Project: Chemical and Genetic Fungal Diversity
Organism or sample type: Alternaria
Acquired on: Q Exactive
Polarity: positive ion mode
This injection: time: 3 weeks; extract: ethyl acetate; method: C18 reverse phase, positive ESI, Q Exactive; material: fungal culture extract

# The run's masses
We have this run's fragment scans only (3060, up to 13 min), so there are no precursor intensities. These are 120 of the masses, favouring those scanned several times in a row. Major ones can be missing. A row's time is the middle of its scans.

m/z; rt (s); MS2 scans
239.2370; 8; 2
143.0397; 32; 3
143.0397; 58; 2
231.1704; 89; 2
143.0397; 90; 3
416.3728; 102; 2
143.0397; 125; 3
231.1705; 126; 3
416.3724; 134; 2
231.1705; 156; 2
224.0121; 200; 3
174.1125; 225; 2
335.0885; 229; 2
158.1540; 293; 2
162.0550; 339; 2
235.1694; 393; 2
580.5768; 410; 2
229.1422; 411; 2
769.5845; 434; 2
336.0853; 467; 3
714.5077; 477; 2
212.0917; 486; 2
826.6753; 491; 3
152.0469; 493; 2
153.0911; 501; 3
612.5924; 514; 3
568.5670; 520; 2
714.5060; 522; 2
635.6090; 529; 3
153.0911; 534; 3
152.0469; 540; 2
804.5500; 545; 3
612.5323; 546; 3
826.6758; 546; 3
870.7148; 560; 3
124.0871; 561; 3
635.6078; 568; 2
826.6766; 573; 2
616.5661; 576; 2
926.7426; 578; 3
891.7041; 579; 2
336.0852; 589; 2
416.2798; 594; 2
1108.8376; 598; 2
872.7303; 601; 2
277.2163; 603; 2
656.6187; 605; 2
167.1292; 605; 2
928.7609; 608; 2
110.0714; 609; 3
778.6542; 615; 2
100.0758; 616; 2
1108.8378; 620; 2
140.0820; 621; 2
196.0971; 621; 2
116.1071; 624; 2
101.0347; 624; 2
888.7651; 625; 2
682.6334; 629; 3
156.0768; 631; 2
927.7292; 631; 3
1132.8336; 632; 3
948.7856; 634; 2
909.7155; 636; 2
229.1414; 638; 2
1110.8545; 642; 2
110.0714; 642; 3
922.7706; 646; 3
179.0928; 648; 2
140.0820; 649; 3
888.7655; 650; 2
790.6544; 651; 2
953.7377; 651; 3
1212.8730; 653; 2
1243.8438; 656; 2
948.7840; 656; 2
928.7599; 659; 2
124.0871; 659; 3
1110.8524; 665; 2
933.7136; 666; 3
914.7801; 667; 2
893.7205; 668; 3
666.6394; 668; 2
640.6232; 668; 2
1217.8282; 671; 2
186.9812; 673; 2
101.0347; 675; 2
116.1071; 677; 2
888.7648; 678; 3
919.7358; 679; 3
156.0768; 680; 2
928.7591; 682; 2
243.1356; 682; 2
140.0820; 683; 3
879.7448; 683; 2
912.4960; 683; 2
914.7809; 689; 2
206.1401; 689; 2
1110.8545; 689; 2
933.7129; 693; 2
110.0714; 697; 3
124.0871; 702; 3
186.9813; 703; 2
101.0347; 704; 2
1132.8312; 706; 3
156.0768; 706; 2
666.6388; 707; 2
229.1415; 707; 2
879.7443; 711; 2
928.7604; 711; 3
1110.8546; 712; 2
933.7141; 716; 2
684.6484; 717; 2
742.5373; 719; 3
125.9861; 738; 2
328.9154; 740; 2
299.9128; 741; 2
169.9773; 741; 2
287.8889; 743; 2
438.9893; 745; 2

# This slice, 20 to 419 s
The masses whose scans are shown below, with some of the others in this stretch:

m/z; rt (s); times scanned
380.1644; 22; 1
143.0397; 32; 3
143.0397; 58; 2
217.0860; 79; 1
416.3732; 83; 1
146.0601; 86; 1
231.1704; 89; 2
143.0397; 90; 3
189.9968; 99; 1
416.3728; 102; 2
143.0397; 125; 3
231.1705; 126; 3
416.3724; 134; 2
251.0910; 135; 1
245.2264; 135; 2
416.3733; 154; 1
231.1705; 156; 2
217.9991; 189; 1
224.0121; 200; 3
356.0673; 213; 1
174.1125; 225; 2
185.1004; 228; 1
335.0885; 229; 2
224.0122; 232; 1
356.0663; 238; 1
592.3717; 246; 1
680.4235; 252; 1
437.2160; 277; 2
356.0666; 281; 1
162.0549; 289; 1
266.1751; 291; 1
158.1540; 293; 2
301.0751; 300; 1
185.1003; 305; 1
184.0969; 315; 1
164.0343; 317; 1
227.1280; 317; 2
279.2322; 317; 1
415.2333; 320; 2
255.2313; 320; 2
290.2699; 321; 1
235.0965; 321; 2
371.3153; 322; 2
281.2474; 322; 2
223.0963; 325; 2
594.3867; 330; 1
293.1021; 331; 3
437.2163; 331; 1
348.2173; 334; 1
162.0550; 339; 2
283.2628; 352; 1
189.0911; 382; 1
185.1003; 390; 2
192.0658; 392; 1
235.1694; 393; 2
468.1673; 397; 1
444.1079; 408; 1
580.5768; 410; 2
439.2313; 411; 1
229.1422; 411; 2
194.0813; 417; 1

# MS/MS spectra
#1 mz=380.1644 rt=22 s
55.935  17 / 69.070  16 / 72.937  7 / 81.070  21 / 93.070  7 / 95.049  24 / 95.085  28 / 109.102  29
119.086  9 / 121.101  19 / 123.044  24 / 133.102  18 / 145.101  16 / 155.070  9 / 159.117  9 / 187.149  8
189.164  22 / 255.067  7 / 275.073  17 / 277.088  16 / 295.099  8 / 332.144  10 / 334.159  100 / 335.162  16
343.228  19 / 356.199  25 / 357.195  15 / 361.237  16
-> Tentative formulas, best first: C26H22NO2+ 0.80. The first would be C26H21NO2 as [M+H]+. Under C26H22NO2+: peaks explained: 334.159 C25H20N+, 332.144 C25H18N+, 159.117 C12H15+, 145.101 C11H13+, 133.102 C10H13+, 123.044 C7H7O2+, 121.101 C9H13+, 119.086 C9H11+, 109.102 C8H13+, 95.085 C7H11+, 95.049 C6H7O+, 93.070 C7H9+, 81.070 C6H9+, 69.070 C5H9+. Mass differences fit CH2O2 to 334.159.

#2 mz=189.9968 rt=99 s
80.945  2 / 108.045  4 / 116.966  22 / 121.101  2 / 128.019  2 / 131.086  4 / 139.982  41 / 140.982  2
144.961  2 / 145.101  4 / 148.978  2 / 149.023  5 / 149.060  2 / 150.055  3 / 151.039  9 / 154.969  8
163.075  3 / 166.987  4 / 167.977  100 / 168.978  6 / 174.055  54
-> Likely inorganic or metal-containing ion.

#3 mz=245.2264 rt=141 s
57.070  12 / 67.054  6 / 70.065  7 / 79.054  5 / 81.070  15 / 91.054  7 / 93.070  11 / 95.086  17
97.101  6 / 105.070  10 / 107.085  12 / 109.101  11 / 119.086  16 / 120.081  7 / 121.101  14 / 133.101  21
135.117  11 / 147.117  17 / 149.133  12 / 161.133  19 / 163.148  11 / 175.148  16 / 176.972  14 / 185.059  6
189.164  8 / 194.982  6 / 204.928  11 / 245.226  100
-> Mass differences fit C4H8 to 189.164. By mass alone: 163.148 C12H19+, 161.133 C12H17+, 149.133 C11H17+, 147.117 C11H15+, 135.117 C10H15+, 133.101 C10H13+, 121.101 C9H13+, 119.086 C9H11+, 109.101 C8H13+, 107.085 C8H11+, 105.070 C8H9+, 97.101 C7H13+, 95.086 C7H11+, 93.070 C7H9+, 91.054 C7H7+, 81.070 C6H9+, 79.054 C6H7+, 67.054 C5H7+, 57.070 C4H9+.

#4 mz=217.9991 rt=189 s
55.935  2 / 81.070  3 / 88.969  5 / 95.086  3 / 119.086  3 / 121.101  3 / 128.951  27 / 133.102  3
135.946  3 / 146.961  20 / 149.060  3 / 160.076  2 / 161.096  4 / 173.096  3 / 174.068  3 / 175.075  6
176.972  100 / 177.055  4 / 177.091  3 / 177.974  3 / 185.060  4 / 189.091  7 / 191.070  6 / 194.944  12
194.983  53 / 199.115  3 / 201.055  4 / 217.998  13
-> Likely inorganic or metal-containing ion.

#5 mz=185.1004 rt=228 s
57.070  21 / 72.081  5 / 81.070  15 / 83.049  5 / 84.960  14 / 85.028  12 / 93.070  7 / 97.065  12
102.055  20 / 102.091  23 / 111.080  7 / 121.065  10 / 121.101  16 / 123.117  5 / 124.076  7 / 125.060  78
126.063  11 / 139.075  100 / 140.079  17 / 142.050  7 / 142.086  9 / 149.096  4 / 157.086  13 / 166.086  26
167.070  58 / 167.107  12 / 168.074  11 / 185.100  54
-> C9H14NO3+; most likely C9H13NO3 as [M+H]+. No structure assigned. The selected precursor is its M+1 isotope peak.

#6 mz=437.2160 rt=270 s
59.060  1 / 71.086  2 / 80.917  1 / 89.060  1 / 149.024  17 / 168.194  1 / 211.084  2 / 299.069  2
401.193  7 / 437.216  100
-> Likely Tentoxin, CC(C)CC1NC(=O)C(C)N(C)C(=O)CNC(=O)C(=Cc2ccccc2)N(C)C1=O or a close isomer (C22H30N4O4, [M+Na]+). This scan alone may not settle the call.
Peak formulas, by exact mass: m/z 59.060 C2H7N2+; m/z 71.086 C5H11+; m/z 149.024 C8H5O3+; m/z 211.084 C11H12N2NaO+; m/z 437.216 C22H30N4NaO4+ precursor

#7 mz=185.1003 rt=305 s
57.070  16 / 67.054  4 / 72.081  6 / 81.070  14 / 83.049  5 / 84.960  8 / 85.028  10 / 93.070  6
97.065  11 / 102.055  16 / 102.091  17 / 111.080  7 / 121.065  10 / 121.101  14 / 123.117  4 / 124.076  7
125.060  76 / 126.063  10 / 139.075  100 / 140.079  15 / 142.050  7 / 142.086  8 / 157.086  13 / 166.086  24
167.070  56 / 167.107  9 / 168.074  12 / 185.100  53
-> C9H14NO3+; most likely C9H13NO3 as [M+H]+. No structure assigned. The selected precursor is its M+1 isotope peak.

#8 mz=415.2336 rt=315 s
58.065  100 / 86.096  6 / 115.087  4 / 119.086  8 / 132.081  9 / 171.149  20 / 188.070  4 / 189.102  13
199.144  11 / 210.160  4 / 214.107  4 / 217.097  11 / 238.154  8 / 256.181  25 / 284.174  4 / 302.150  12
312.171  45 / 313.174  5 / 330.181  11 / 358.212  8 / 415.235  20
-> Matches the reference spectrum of Tentoxin. Formula C22H30N4O4, ion [M+H]+, structure CC(C)CC1NC(=O)C(C)N(C)C(=O)CNC(=O)C(=Cc2ccccc2)N(C)C1=O. Isomers are not excluded.
Peak formulas, by exact mass: m/z 58.065 C3H8N+; m/z 86.096 C5H12N+; m/z 115.087 C5H11N2O+; m/z 132.081 C9H10N+; m/z 171.149 C9H19N2O+; m/z 188.070 C11H10NO2+; m/z 189.102 C11H13N2O+; m/z 199.144 C10H19N2O2+; m/z 210.160 C11H20N3O+; m/z 217.097 C12H13N2O2+ (C10H18N2O2 lost); m/z 238.154 C12H20N3O2+ (C10H11NO2 lost); m/z 256.181 C16H22N3+ (C6H9NO4 lost); m/z 302.150 C16H20N3O3+ (C6H11NO lost); m/z 312.171 C18H22N3O2+ (C4H9NO2 lost); m/z 330.181 C18H24N3O3+ (C4H7NO lost); m/z 358.212 C20H28N3O3+ (C2H3NO lost); m/z 415.235 C22H31N4O4+ precursor

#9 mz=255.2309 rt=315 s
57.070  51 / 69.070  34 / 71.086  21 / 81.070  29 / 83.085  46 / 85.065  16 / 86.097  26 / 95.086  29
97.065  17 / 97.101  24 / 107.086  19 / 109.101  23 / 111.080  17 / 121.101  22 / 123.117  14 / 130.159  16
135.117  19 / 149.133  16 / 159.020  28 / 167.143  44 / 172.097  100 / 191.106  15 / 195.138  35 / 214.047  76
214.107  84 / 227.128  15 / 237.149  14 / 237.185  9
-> By mass alone: 167.143 C11H19O+, 123.117 C9H15+, 111.080 C7H11O+, 109.101 C8H13+, 97.101 C7H13+, 97.065 C6H9O+, 95.086 C7H11+, 85.065 C5H9O+, 83.085 C6H11+, 81.070 C6H9+, 71.086 C5H11+, 69.070 C5H9+, 57.070 C4H9+.

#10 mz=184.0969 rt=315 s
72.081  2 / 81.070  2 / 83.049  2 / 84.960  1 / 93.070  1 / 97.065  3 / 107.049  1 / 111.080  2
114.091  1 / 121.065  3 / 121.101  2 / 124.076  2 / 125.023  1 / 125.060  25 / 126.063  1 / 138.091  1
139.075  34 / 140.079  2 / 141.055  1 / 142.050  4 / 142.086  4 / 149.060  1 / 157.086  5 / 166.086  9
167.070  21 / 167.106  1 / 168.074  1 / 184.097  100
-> Composition C9H14NO3+; not identified further.
Peak formulas, by exact mass: m/z 72.081 C4H10N+ (C5H4O3 lost); m/z 81.070 C6H9+ (C3H5NO3 lost); m/z 83.049 C5H7O+ (C4H7NO2 lost); m/z 93.070 C7H9+ (C2H5NO3 lost); m/z 97.065 C6H9O+ (C3H5NO2 lost); m/z 111.080 C7H11O+ (C2H3NO2 lost); m/z 121.065 C8H9O+ (CH5NO2 lost); m/z 124.076 C7H10NO+ (C2H4O2 lost); m/z 125.060 C7H9O2+ (C2H5NO lost); m/z 139.075 C8H11O2+ (CH3NO lost); m/z 142.050 C6H8NO3+ (C3H6 lost); m/z 142.086 C7H12NO2+ (C2H2O lost); m/z 157.086 C8H13O3+ (HCN lost); m/z 166.086 C9H12NO2+ (H2O lost); m/z 167.070 C9H11O3+ (NH3 lost); m/z 184.097 C9H14NO3+ precursor

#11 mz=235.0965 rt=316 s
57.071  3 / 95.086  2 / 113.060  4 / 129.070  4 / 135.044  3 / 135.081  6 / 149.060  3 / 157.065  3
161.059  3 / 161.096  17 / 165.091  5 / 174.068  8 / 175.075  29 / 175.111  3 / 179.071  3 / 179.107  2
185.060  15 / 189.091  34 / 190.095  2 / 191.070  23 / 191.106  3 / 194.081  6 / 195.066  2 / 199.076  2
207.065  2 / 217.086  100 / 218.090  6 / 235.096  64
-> C13H15O4+; most likely C13H14O4 as [M+H]+. No structure assigned.
Peak formulas, by exact mass: m/z 135.081 C9H11O+ (C4H4O3 lost); m/z 161.096 C11H13O+ (C2H2O3 lost); m/z 165.091 C10H13O2+ (C3H2O2 lost); m/z 175.075 C11H11O2+ (C2H4O2 lost); m/z 185.060 C12H9O2+; m/z 189.091 C12H13O2+ (CH2O2 lost); m/z 191.070 C11H11O3+ (C2H4O lost); m/z 217.086 C13H13O3+ (H2O lost); m/z 235.096 C13H15O4+ precursor

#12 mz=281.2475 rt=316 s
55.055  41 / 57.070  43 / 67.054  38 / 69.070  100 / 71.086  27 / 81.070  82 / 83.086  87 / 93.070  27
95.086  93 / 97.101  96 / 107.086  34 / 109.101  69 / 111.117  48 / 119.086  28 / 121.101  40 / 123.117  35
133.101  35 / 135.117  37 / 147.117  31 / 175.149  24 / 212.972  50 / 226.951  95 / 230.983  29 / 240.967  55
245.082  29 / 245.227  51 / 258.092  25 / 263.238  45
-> Composition C18H33O2+; not identified further.
Peak formulas, by exact mass: m/z 55.055 C4H7+; m/z 57.070 C4H9+; m/z 67.054 C5H7+; m/z 69.070 C5H9+; m/z 71.086 C5H11+; m/z 81.070 C6H9+; m/z 83.086 C6H11+ (C12H22O2 lost); m/z 93.070 C7H9+ (C11H24O2 lost); m/z 95.086 C7H11+ (C11H22O2 lost); m/z 97.101 C7H13+ (C11H20O2 lost); m/z 107.086 C8H11+ (C10H22O2 lost); m/z 109.101 C8H13+ (C10H20O2 lost); m/z 111.117 C8H15+ (C10H18O2 lost); m/z 119.086 C9H11+; m/z 121.101 C9H13+ (C9H20O2 lost); m/z 123.117 C9H15+ (C9H18O2 lost); m/z 133.101 C10H13+; m/z 135.117 C10H15+ (C8H18O2 lost); m/z 147.117 C11H15+; m/z 245.227 C18H29+ (2 H2O lost); m/z 263.238 C18H31O+ (H2O lost)

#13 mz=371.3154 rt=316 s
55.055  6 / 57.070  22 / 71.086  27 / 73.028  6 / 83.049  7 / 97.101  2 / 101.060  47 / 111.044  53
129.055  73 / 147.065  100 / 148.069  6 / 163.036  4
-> Neutral formula C22H42O4 ([M+H]+); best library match Di(2-ethylhexyl) adipate, SMILES CCCCC(CC)COC(=O)CCCCC(=O)OCC(CC)CCCC.
Peak formulas, by exact mass: m/z 55.055 C4H7+; m/z 57.070 C4H9+ from *CCCC; m/z 71.086 C5H11+; m/z 83.049 C5H7O+; m/z 101.060 C5H9O2+; m/z 111.044 C6H7O2+; m/z 129.055 C6H9O3+; m/z 147.065 C6H11O4+

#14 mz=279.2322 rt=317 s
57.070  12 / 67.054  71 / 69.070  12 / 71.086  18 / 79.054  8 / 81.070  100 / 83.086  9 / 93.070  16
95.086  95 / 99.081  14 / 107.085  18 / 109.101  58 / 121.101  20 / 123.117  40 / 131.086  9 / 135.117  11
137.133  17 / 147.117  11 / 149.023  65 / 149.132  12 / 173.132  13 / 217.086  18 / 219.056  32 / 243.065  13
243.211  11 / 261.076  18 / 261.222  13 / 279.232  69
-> Composition C18H31O2+; not identified further.
Peak formulas, by exact mass: m/z 57.070 C4H9+; m/z 67.054 C5H7+; m/z 69.070 C5H9+; m/z 71.086 C5H11+; m/z 79.054 C6H7+; m/z 81.070 C6H9+ (C12H22O2 lost); m/z 83.086 C6H11+ (C12H20O2 lost); m/z 93.070 C7H9+ (C11H22O2 lost); m/z 95.086 C7H11+ (C11H20O2 lost); m/z 99.081 C6H11O+ (C12H20O lost); m/z 107.085 C8H11+ (C10H20O2 lost); m/z 109.101 C8H13+ (C10H18O2 lost); m/z 121.101 C9H13+ (C9H18O2 lost); m/z 123.117 C9H15+ (C9H16O2 lost); m/z 131.086 C10H11+; m/z 135.117 C10H15+ (C8H16O2 lost); m/z 137.133 C10H17+ (C8H14O2 lost); m/z 147.117 C11H15+ (C7H16O2 lost); m/z 149.132 C11H17+ (C7H14O2 lost); m/z 243.211 C18H27+ (2 H2O lost); m/z 261.222 C18H29O+ (H2O lost); m/z 279.232 C18H31O2+ precursor

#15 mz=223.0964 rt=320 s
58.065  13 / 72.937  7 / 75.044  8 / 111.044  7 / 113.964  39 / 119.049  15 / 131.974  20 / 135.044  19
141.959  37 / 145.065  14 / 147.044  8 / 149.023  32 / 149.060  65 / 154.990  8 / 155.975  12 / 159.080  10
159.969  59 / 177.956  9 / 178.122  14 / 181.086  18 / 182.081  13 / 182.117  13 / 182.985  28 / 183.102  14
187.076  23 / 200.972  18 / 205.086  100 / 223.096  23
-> C12H15O4+; most likely C12H14O4 as [M+H]+. No structure assigned.
Peak formulas, by exact mass: m/z 75.044 C3H7O2+ (C9H8O2 lost); m/z 111.044 C6H7O2+ (C6H8O2 lost); m/z 119.049 C8H7O+ (C4H8O3 lost); m/z 135.044 C8H7O2+ (C4H8O2 lost); m/z 145.065 C10H9O+ (C2H6O3 lost); m/z 147.044 C9H7O2+ (C3H8O2 lost); m/z 149.023 C8H5O3+ (C4H10O lost); m/z 149.060 C9H9O2+ (C3H6O2 lost); m/z 159.080 C11H11O+ (CH2O2 + H2O lost); m/z 181.086 C10H13O3+ (C2H2O lost); m/z 187.076 C12H11O2+ (2 H2O lost); m/z 205.086 C12H13O3+ (H2O lost); m/z 223.096 C12H15O4+ precursor

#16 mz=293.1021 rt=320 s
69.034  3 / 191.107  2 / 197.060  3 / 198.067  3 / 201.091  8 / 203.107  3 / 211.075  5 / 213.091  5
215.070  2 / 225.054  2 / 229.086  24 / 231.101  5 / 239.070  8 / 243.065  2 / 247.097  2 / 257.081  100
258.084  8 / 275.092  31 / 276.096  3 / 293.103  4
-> Level 2: Altenuene | C15H16O6 | [M+H]+ | COc1cc(O)c2c(c1)C1=CC(O)C(O)CC1(C)OC2=O.
Peak formulas, by exact mass: m/z 69.034 C4H5O+; m/z 191.107 C12H15O2+ (C3H2O4 lost); m/z 197.060 C13H9O2+; m/z 201.091 C13H13O2+ (C2H4O4 lost); m/z 203.107 C13H15O2+ (C2H2O4 lost); m/z 211.075 C14H11O2+; m/z 213.091 C14H13O2+ (CH4O4 lost); m/z 215.070 C13H11O3+ (C2H6O3 lost); m/z 225.054 C14H9O3+; m/z 229.086 C14H13O3+ (CH2O2 + H2O lost); m/z 231.101 C14H15O3+ (CH2O3 lost); m/z 239.070 C15H11O3+ (3 H2O lost); m/z 257.081 C15H13O4+ (2 H2O lost); m/z 275.092 C15H15O5+ (H2O lost); m/z 293.103 C15H17O6+ precursor

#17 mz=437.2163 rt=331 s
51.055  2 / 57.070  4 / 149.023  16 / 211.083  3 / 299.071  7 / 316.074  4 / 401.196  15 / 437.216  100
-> Mass differences fit 2 H2O to 401.196. By mass alone: 57.070 C4H9+.

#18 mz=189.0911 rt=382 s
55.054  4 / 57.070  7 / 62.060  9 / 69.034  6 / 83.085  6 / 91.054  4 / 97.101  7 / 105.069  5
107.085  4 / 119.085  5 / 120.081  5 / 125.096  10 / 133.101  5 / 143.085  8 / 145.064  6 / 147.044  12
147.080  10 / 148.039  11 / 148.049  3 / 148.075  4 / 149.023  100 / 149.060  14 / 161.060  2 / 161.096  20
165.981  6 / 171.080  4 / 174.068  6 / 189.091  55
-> Composition C12H13O2+; not identified further.

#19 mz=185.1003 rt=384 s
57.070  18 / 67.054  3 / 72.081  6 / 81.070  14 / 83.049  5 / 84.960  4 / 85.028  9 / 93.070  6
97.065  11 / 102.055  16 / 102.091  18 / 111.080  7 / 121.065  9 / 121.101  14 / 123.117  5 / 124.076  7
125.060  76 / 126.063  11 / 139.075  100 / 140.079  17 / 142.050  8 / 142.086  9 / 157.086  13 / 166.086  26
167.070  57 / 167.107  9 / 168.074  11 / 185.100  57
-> C9H14NO3+; most likely C9H13NO3 as [M+H]+. No structure assigned. The selected precursor is its M+1 isotope peak.

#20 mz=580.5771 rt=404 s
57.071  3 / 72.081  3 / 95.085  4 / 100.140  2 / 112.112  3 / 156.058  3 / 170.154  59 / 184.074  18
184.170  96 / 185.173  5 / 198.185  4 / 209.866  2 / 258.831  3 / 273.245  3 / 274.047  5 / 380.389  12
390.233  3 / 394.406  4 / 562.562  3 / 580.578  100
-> C36H74N3O2+; most likely C36H73N3O2 as [M+H]+. No structure assigned. Class: Fatty Acyls.
Peak formulas, by exact mass: m/z 95.085 C7H11+; m/z 170.154 C10H20NO+; m/z 184.170 C11H22NO+; m/z 380.389 C25H50NO+; m/z 580.578 C36H74N3O2+ precursor

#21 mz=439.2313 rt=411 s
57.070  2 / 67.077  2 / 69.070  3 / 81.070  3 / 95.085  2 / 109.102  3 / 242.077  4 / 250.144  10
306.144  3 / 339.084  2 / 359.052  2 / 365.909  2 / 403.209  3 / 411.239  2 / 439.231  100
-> Best ion formula, uncertain: C22H32N4NaO4+. This ion alone may not settle the call.
Peak formulas, by exact mass: m/z 57.070 C4H9+; m/z 69.070 C5H9+; m/z 81.070 C6H9+; m/z 95.085 C7H11+; m/z 109.102 C8H13+; m/z 242.077 C10H11N4NaO2+•; m/z 250.144 C14H20NO3+ (C8H12N3NaO lost); m/z 306.144 C15H20N3O4+ (C7H12NNa lost); m/z 439.231 C22H32N4NaO4+ precursor

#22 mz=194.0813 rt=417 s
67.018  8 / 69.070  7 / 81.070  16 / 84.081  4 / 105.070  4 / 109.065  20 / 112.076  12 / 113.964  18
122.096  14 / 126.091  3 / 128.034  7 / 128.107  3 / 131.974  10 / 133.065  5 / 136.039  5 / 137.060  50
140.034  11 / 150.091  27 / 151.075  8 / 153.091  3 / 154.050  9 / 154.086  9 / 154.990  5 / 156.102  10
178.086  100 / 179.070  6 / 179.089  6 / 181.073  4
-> Composition C10H12NO3+; not identified further.
Peak formulas, by exact mass: m/z 67.018 C4H3O+ (C6H9NO2 lost); m/z 69.070 C5H9+ (C5H3NO3 lost); m/z 81.070 C6H9+ (C4H3NO3 lost); m/z 109.065 C7H9O+ (C3H3NO2 lost); m/z 112.076 C6H10NO+ (C4H2O2 lost); m/z 122.096 C8H12N+ (C2O3 lost); m/z 128.034 C5H6NO3+ (C5H6 lost); m/z 133.065 C9H9O+ (CH3NO2 lost); m/z 136.039 C7H6NO2+ (C3H6O lost); m/z 137.060 C8H9O2+ (C2H3NO lost); m/z 140.034 C6H6NO3+ (C4H6 lost); m/z 150.091 C9H12NO+ (CO2 lost); m/z 151.075 C9H11O2+ (HNCO lost); m/z 154.050 C7H8NO3+ (C3H4 lost)

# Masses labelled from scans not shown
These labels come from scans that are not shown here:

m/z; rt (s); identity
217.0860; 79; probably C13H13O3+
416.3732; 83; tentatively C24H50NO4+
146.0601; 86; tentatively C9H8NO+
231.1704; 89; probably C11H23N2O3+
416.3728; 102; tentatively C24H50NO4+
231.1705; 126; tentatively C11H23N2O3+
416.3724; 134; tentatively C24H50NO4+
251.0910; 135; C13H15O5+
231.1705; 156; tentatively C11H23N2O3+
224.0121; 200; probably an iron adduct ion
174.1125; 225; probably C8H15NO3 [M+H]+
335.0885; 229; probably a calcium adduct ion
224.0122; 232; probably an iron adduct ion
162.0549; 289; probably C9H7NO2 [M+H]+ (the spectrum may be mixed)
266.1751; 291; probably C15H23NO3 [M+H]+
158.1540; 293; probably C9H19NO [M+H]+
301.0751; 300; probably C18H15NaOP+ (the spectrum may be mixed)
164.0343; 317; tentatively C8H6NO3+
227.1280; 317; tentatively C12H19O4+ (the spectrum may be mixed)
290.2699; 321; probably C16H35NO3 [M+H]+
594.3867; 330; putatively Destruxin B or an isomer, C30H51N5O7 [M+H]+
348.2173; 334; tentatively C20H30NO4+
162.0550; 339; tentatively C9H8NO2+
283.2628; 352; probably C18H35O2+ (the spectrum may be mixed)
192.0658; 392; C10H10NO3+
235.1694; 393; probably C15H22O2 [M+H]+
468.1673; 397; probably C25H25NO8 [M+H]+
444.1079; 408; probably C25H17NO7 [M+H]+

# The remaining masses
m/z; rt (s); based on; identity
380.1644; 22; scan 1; no label
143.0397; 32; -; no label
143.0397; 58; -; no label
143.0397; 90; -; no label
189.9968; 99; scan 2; probably an inorganic or metal-containing ion
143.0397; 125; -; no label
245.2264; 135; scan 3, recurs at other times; no label (perhaps background, or a peak's tail)
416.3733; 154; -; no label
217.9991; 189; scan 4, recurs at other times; probably an inorganic or metal-containing ion (perhaps background, or a peak's tail)
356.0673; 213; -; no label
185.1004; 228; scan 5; perhaps an isotope peak of C9H14NO3+
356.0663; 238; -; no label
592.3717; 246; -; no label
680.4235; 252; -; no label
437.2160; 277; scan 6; likely Tentoxin or an isomer, C22H30N4O4 [M+Na]+
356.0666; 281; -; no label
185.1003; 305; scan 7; perhaps an isotope peak of C9H14NO3+
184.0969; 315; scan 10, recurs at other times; C9H14NO3+ (perhaps background, or a peak's tail)
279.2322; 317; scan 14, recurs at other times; C18H31O2+ (perhaps background, or a peak's tail)
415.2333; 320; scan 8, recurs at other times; putatively Tentoxin or an isomer, C22H30N4O4 [M+H]+ (perhaps background, or a peak's tail)
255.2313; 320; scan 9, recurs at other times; no label (perhaps background, or a peak's tail)
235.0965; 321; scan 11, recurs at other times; probably C13H14O4 [M+H]+ (perhaps background, or a peak's tail)
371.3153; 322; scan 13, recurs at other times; putatively Di(2-ethylhexyl) adipate, C22H42O4 [M+H]+, usually a lab contaminant (perhaps background, or a peak's tail)
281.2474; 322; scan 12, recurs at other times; C18H33O2+ (perhaps background, or a peak's tail)
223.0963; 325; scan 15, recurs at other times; probably C12H14O4 [M+H]+ (perhaps background, or a peak's tail)
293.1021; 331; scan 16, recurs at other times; putatively Altenuene, C15H16O6 [M+H]+ (perhaps background, or a peak's tail)
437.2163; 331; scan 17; no label
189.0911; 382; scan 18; probably C12H13O2+
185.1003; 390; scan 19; perhaps an isotope peak of C9H14NO3+
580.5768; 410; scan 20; probably C36H73N3O2 [M+H]+
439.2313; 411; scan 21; tentatively C22H32N4NaO4+
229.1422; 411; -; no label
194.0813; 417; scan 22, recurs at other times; C10H12NO3+ (perhaps background, or a peak's tail)